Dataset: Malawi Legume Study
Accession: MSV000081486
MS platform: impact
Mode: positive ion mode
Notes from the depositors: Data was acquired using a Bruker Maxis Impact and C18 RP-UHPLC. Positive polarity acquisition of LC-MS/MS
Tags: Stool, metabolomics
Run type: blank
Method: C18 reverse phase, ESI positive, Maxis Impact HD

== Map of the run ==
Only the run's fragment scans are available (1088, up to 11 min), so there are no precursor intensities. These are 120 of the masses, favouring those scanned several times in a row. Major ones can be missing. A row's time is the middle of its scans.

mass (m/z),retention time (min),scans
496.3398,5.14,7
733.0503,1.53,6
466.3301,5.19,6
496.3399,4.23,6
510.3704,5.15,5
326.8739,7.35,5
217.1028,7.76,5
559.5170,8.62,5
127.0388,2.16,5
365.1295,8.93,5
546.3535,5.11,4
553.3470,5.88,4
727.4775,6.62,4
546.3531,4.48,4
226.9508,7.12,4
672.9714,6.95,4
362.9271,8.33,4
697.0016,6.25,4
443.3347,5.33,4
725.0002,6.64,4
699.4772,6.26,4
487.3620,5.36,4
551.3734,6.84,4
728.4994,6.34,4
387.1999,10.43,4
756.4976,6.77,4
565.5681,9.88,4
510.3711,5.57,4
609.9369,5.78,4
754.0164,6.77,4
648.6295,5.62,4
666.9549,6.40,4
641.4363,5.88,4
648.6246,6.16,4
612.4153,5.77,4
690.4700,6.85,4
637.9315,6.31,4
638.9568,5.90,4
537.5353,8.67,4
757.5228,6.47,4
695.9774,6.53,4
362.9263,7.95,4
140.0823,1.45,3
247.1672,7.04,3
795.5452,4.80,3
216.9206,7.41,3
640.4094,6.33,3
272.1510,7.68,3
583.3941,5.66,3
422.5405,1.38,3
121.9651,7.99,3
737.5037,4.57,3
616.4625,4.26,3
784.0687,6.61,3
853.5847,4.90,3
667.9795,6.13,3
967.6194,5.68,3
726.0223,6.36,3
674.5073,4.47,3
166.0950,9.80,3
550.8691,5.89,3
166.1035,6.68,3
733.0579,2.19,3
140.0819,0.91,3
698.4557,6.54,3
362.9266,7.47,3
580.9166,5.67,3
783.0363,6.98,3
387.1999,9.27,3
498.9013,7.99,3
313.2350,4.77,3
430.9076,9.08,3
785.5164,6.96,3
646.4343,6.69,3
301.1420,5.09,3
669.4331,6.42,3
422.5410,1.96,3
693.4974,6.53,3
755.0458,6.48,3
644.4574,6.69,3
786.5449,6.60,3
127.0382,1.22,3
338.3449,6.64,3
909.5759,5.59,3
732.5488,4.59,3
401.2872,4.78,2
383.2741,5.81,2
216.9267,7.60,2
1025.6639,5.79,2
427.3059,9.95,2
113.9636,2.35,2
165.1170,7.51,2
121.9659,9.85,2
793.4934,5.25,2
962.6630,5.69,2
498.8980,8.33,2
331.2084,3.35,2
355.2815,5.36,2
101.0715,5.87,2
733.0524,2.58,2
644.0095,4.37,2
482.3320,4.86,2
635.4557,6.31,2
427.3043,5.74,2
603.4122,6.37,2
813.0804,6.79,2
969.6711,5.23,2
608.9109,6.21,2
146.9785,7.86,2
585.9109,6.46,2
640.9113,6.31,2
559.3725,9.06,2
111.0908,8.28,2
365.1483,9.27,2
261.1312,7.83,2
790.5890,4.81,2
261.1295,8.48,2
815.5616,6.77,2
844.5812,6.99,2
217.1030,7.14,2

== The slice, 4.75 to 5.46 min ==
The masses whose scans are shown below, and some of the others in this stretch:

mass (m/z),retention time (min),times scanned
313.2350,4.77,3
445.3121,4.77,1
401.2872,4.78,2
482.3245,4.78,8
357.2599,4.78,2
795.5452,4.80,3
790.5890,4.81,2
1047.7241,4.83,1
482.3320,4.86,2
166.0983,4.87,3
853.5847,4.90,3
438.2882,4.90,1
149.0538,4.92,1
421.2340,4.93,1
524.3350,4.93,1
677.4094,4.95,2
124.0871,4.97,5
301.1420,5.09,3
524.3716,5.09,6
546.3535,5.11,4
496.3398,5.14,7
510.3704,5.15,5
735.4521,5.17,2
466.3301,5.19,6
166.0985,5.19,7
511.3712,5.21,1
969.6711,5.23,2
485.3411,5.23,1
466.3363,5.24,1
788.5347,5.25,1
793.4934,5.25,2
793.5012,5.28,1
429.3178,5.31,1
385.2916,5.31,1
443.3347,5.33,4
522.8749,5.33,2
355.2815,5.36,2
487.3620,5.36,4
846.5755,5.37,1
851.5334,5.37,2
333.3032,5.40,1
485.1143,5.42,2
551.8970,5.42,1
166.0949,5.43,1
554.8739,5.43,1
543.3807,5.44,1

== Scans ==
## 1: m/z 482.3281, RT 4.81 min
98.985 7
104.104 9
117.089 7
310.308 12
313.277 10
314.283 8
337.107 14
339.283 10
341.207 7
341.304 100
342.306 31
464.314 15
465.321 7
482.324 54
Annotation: Formula: undetermined. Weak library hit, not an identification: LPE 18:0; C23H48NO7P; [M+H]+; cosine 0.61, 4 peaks.

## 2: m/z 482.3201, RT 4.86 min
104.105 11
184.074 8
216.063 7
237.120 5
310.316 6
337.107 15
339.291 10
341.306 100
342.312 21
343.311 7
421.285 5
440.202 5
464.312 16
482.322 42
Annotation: Formula candidates: C25H44N3O6+, score 0.09. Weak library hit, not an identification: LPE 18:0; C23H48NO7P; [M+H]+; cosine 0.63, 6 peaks.

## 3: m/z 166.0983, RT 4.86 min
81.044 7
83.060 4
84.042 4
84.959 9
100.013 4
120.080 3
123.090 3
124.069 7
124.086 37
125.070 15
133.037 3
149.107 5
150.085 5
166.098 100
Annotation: Ion formula probably C8H12N3O+. This scan alone may not settle the call.
Fragment ions:
  81.044 C4H5N2+ (C4H7NO lost)
  83.060 C4H7N2+ (C4H5NO lost)
  124.086 C6H10N3+ (C2H2O lost)
  125.070 C6H9N2O+ (C2H3N lost)
  166.098 precursor

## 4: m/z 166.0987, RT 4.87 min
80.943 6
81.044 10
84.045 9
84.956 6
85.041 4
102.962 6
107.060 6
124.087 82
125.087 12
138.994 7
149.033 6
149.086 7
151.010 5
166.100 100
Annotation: Precursor loses C2H2O to 124.087. Fragments with one fitting formula: 84.045 C4H6NO+. Formula candidates: C8H12N3O+, score 0.09. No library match.

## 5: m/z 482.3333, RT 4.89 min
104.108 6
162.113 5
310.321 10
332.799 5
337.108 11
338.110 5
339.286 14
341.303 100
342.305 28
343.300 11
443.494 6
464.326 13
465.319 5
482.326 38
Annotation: Fragments with one fitting formula: 104.108 C5H14NO+. Formula: undetermined. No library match.

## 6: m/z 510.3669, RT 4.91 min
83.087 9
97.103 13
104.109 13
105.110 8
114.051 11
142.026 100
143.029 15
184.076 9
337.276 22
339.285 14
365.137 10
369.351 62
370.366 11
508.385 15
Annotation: Fragments with one fitting formula: 83.087 C6H11+. Formula: undetermined. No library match.

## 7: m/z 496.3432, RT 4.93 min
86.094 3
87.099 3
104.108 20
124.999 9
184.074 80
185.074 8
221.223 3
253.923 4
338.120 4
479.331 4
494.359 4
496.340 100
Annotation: Ion formula probably C24H51NO7P+. This scan alone may not settle the call.
Fragment ions:
  104.108 C5H14NO+
  124.999 C2H6O4P+
  184.074 C5H15NO4P+
  496.340 precursor

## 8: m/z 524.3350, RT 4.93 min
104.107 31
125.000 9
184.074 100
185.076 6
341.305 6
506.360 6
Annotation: Likely the lipid PC 17:0 (C25H50NO8P, [M+H]+).
Fragment ions:
  104.107 C5H14NO+
  125.000 C2H6O4P+
  184.074 C5H15NO4P+
  341.305 C21H41O3+ (C4H10NO5P lost)

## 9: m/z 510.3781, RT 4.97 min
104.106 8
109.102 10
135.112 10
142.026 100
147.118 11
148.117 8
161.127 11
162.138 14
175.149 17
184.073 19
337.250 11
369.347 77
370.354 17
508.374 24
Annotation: Fragments with one fitting formula: 135.112 C5H15N2O2+, 109.102 C8H13+. Formula: undetermined. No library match.

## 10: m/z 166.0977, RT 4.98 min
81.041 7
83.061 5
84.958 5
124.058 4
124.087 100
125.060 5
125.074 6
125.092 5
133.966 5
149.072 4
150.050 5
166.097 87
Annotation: Precursor loses C2H2O to 124.087. Formula candidates: C8H12N3O+, score 0.58. If right, neutral C8H11N3O, [M+H]+. If C8H12N3O+: assigned ions: 149.072 C8H9N2O+, 124.087 C6H10N3+, 83.061 C4H7N2+. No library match.

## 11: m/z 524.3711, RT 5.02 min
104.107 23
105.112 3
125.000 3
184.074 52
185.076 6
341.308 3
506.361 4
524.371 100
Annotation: lysophosphatidylcholine; LPC 18:0; C26H54NO7P; [M+H]+.
Fragment ions:
  104.107 C5H14NO+
  125.000 C2H6O4P+
  184.074 C5H15NO4P+
  506.361 C26H53NO6P+ (H2O lost)
  524.371 precursor

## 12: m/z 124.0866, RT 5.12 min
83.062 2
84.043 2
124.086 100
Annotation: Ion formula probably C6H10N3+. This scan alone may not settle the call.

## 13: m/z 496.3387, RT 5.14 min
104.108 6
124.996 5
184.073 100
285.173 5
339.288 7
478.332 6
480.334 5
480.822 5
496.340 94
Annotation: LPC 16:0, C24H50NO7P, [M+H]+; lysophosphatidylcholine by its class-specific fragments.
Fragment ions:
  104.108 C5H14NO+
  184.073 C5H15NO4P+
  339.288 C21H39O3+
  478.332 C24H49NO6P+ (H2O lost)
  496.340 precursor

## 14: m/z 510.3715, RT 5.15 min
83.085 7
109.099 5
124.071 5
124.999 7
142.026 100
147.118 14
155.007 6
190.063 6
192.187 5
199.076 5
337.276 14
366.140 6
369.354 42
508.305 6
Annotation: [M+H]+ of C29H52NO4P; best candidate, uncertain: CC(C)CCCC(C)C1CCC2C3CC=C4CC(OP(=O)(O)OCCN)CCC4(C)C3CCC12C. Class: Steroids and steroid derivatives.
Fragment ions:
  83.085 C6H11+
  124.999 C2H6O4P+
  142.026 C2H9NO4P+
  190.063 C7H13NO3P+
  369.354 C27H45+ (C2H8NO4P lost)
Ranked candidates for C29H52NO4P [M+H]+:
  CC(C)CCCC(C)C1CCC2C3CC=C4CC(OP(=O)(O)OCCN)CCC4(C)C3CCC12C, p=0.52
  CC(C)CCCC(C)C1CCC2C3CC=C4CC(NCCOP(=O)(O)O)CCC4(C)C3CCC12C (in silico), p=0.03
  something else, p=0.45

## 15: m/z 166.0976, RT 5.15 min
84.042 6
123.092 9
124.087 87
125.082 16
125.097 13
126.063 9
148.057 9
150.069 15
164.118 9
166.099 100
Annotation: Precursor loses C2H2O to 124.087, HNCO to 123.092. Fragments with one fitting formula: 123.092 C7H11N2+. Formula: undetermined. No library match.

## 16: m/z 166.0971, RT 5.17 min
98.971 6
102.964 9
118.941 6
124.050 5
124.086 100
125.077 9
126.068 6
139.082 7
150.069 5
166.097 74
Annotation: Likely formula C8H11N3O ([M+H]+, ion C8H12N3O+). This scan alone may not settle the call.
Fragment ions:
  124.050 C5H6N3O+ (C3H6 lost)
  124.086 C6H10N3+ (C2H2O lost)
  166.097 precursor
Ranked candidates for C8H11N3O [M+H]+:
  CC(=O)Nc1cc(C)cc(N)n1 (in silico), p=0.07
  CC(=O)Nc1nc(N)ccc1C (in silico), p=0.04
  CC(=O)Nc1ccc(C)c(N)n1 (in silico), p=0.03
  something else, p=0.86

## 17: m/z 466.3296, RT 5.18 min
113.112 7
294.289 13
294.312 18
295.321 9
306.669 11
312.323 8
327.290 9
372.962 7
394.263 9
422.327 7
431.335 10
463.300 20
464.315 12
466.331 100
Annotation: Ion formula probably C23H49NO6P+.

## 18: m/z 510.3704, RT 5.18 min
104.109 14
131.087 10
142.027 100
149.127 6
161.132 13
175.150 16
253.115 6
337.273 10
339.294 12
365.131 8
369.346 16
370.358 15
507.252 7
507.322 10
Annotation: [M+H]+ of C29H52NO4P; probably CC(C)CCCC(C)C1CCC2C3CC=C4CC(OP(=O)(O)OCCN)CCC4(C)C3CCC12C or a near isomer. Class: Steroids and steroid derivatives. This scan alone may not settle the call.
Fragment ions:
  142.027 C2H9NO4P+
  161.132 C12H17+
Ranked candidates for C29H52NO4P [M+H]+:
  CC(C)CCCC(C)C1CCC2C3CC=C4CC(OP(=O)(O)OCCN)CCC4(C)C3CCC12C, p=0.33
  something else, p=0.67

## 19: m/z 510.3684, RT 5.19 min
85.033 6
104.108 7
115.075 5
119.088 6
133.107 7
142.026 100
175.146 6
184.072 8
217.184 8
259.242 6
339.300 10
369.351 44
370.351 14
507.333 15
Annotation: Ion formula probably C29H53NO4P+. Class: Steroids and steroid derivatives. This scan alone may not settle the call.
Fragment ions:
  104.108 C5H14NO+
  142.026 C2H9NO4P+
  184.072 C5H15NO4P+
  259.242 C19H31+
  369.351 C27H45+ (C2H8NO4P lost)

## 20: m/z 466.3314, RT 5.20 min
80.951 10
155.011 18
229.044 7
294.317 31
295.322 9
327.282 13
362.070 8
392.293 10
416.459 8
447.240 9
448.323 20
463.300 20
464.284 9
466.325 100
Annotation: Precursor loses H2O to 448.323. Formula: undetermined. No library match.

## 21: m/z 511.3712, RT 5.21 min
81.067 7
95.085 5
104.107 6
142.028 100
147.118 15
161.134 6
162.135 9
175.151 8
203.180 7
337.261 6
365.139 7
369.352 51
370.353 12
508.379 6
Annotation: Ion formula probably C29H53NO4P+. What was isolated is the M+1 isotope of that ion.

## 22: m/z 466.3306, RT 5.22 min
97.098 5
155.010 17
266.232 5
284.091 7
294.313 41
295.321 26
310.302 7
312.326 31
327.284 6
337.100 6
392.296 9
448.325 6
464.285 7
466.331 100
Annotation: Ion formula C23H49NO6P+; adduct and structure open. Class: Glycerophospholipids.
Fragment ions:
  155.010 C3H8O5P+
  312.326 C20H42NO+ (C3H7O5P lost)
  392.296 C20H43NO4P+ (C3H6O2 lost)
  466.331 precursor

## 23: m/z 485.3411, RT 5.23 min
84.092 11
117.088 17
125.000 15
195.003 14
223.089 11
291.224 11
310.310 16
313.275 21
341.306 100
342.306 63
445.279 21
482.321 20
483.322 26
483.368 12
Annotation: Formula candidates: C26H49N2O4S+, score 0.18. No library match.

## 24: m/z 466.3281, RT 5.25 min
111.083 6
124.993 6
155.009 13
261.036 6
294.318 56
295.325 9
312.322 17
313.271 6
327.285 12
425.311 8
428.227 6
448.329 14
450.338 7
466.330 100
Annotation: Ion formula C23H49NO6P+; adduct and structure open. This scan alone may not settle the call.

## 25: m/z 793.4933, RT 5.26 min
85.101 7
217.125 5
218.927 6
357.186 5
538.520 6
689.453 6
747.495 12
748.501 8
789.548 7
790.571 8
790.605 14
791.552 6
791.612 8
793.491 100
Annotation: Fragments with one fitting formula: 85.101 C6H13+. Formula: undetermined. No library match.

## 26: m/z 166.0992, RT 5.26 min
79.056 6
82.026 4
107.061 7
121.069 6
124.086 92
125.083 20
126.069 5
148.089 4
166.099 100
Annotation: Likely formula C8H11N3O ([M+H]+, ion C8H12N3O+).
Fragment ions:
  107.061 C6H7N2+ (C2H5NO lost)
  124.086 C6H10N3+ (C2H2O lost)
  166.099 precursor
Ranked candidates for C8H11N3O [M+H]+:
  N-(2,4-diaminophenyl)acetamide, CC(=O)Nc1ccc(N)cc1N, p=0.06
  CC(=O)Nc1ccc(C)c(N)n1 (in silico), p=0.05
  CC(=O)Nc1nc(N)ccc1C (in silico), p=0.04
  CC(=O)Nc1cc(C)cc(N)n1 (in silico), p=0.04
  something else, p=0.81

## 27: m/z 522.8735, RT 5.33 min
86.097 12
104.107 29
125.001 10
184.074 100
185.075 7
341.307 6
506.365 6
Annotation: Fragments with one fitting formula: 104.107 C5H14NO+, 86.097 C5H12N+. Often a marker: 104.107 (choline); isomers are possible. Formula: undetermined. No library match.

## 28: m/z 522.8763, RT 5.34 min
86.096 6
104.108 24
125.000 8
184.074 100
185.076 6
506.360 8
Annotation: Fragments with one fitting formula: 104.108 C5H14NO+, 86.096 C5H12N+. Often a marker: 104.108 (choline); isomers are possible. Formula: undetermined. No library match.

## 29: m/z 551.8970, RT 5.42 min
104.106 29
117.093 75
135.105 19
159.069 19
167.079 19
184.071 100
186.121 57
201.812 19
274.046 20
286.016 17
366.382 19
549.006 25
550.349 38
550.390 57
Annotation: Formula: undetermined. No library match.

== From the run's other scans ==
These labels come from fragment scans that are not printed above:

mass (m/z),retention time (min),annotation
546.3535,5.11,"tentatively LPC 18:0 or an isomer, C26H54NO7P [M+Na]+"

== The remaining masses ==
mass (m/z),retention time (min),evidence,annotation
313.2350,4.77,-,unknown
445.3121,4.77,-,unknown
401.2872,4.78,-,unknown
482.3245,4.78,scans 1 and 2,unknown
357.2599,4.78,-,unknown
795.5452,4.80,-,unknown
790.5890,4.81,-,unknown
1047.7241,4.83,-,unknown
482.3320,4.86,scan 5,unknown
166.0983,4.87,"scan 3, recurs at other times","tentatively C8H12N3O+ (perhaps background, or a peak's tail)"
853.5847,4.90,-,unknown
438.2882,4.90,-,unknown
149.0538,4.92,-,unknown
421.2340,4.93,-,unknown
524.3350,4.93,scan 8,"likely PC 17:0, C25H50NO8P [M+H]+"
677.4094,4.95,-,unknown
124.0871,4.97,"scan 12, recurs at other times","tentatively C6H10N3+ (perhaps background, or a peak's tail)"
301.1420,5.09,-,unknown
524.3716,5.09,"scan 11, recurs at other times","LPC 18:0, C26H54NO7P [M+H]+ (perhaps background, or a peak's tail)"
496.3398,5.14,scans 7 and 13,"LPC 16:0, C24H50NO7P [M+H]+"
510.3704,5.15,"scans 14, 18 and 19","likely CC(C)CCCC(C)C1CCC2C3CC=C4CC(OP(=O)(O)OCCN)CCC4(C)C3CCC12C or an isomer, C29H52NO4P [M+H]+"
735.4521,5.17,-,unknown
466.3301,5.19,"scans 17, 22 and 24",tentatively C23H49NO6P+
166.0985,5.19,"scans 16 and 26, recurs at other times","probably C8H11N3O [M+H]+ (perhaps background, or a peak's tail)"
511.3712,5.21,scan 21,perhaps an isotope peak of C29H53NO4P+
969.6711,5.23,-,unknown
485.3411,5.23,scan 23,unknown
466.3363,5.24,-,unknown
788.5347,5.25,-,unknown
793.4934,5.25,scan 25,unknown
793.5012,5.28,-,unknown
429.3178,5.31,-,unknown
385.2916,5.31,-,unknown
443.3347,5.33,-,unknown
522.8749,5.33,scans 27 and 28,unknown
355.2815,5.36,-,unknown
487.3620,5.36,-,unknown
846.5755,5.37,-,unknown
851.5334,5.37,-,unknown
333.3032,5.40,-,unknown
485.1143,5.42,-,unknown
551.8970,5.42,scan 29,unknown
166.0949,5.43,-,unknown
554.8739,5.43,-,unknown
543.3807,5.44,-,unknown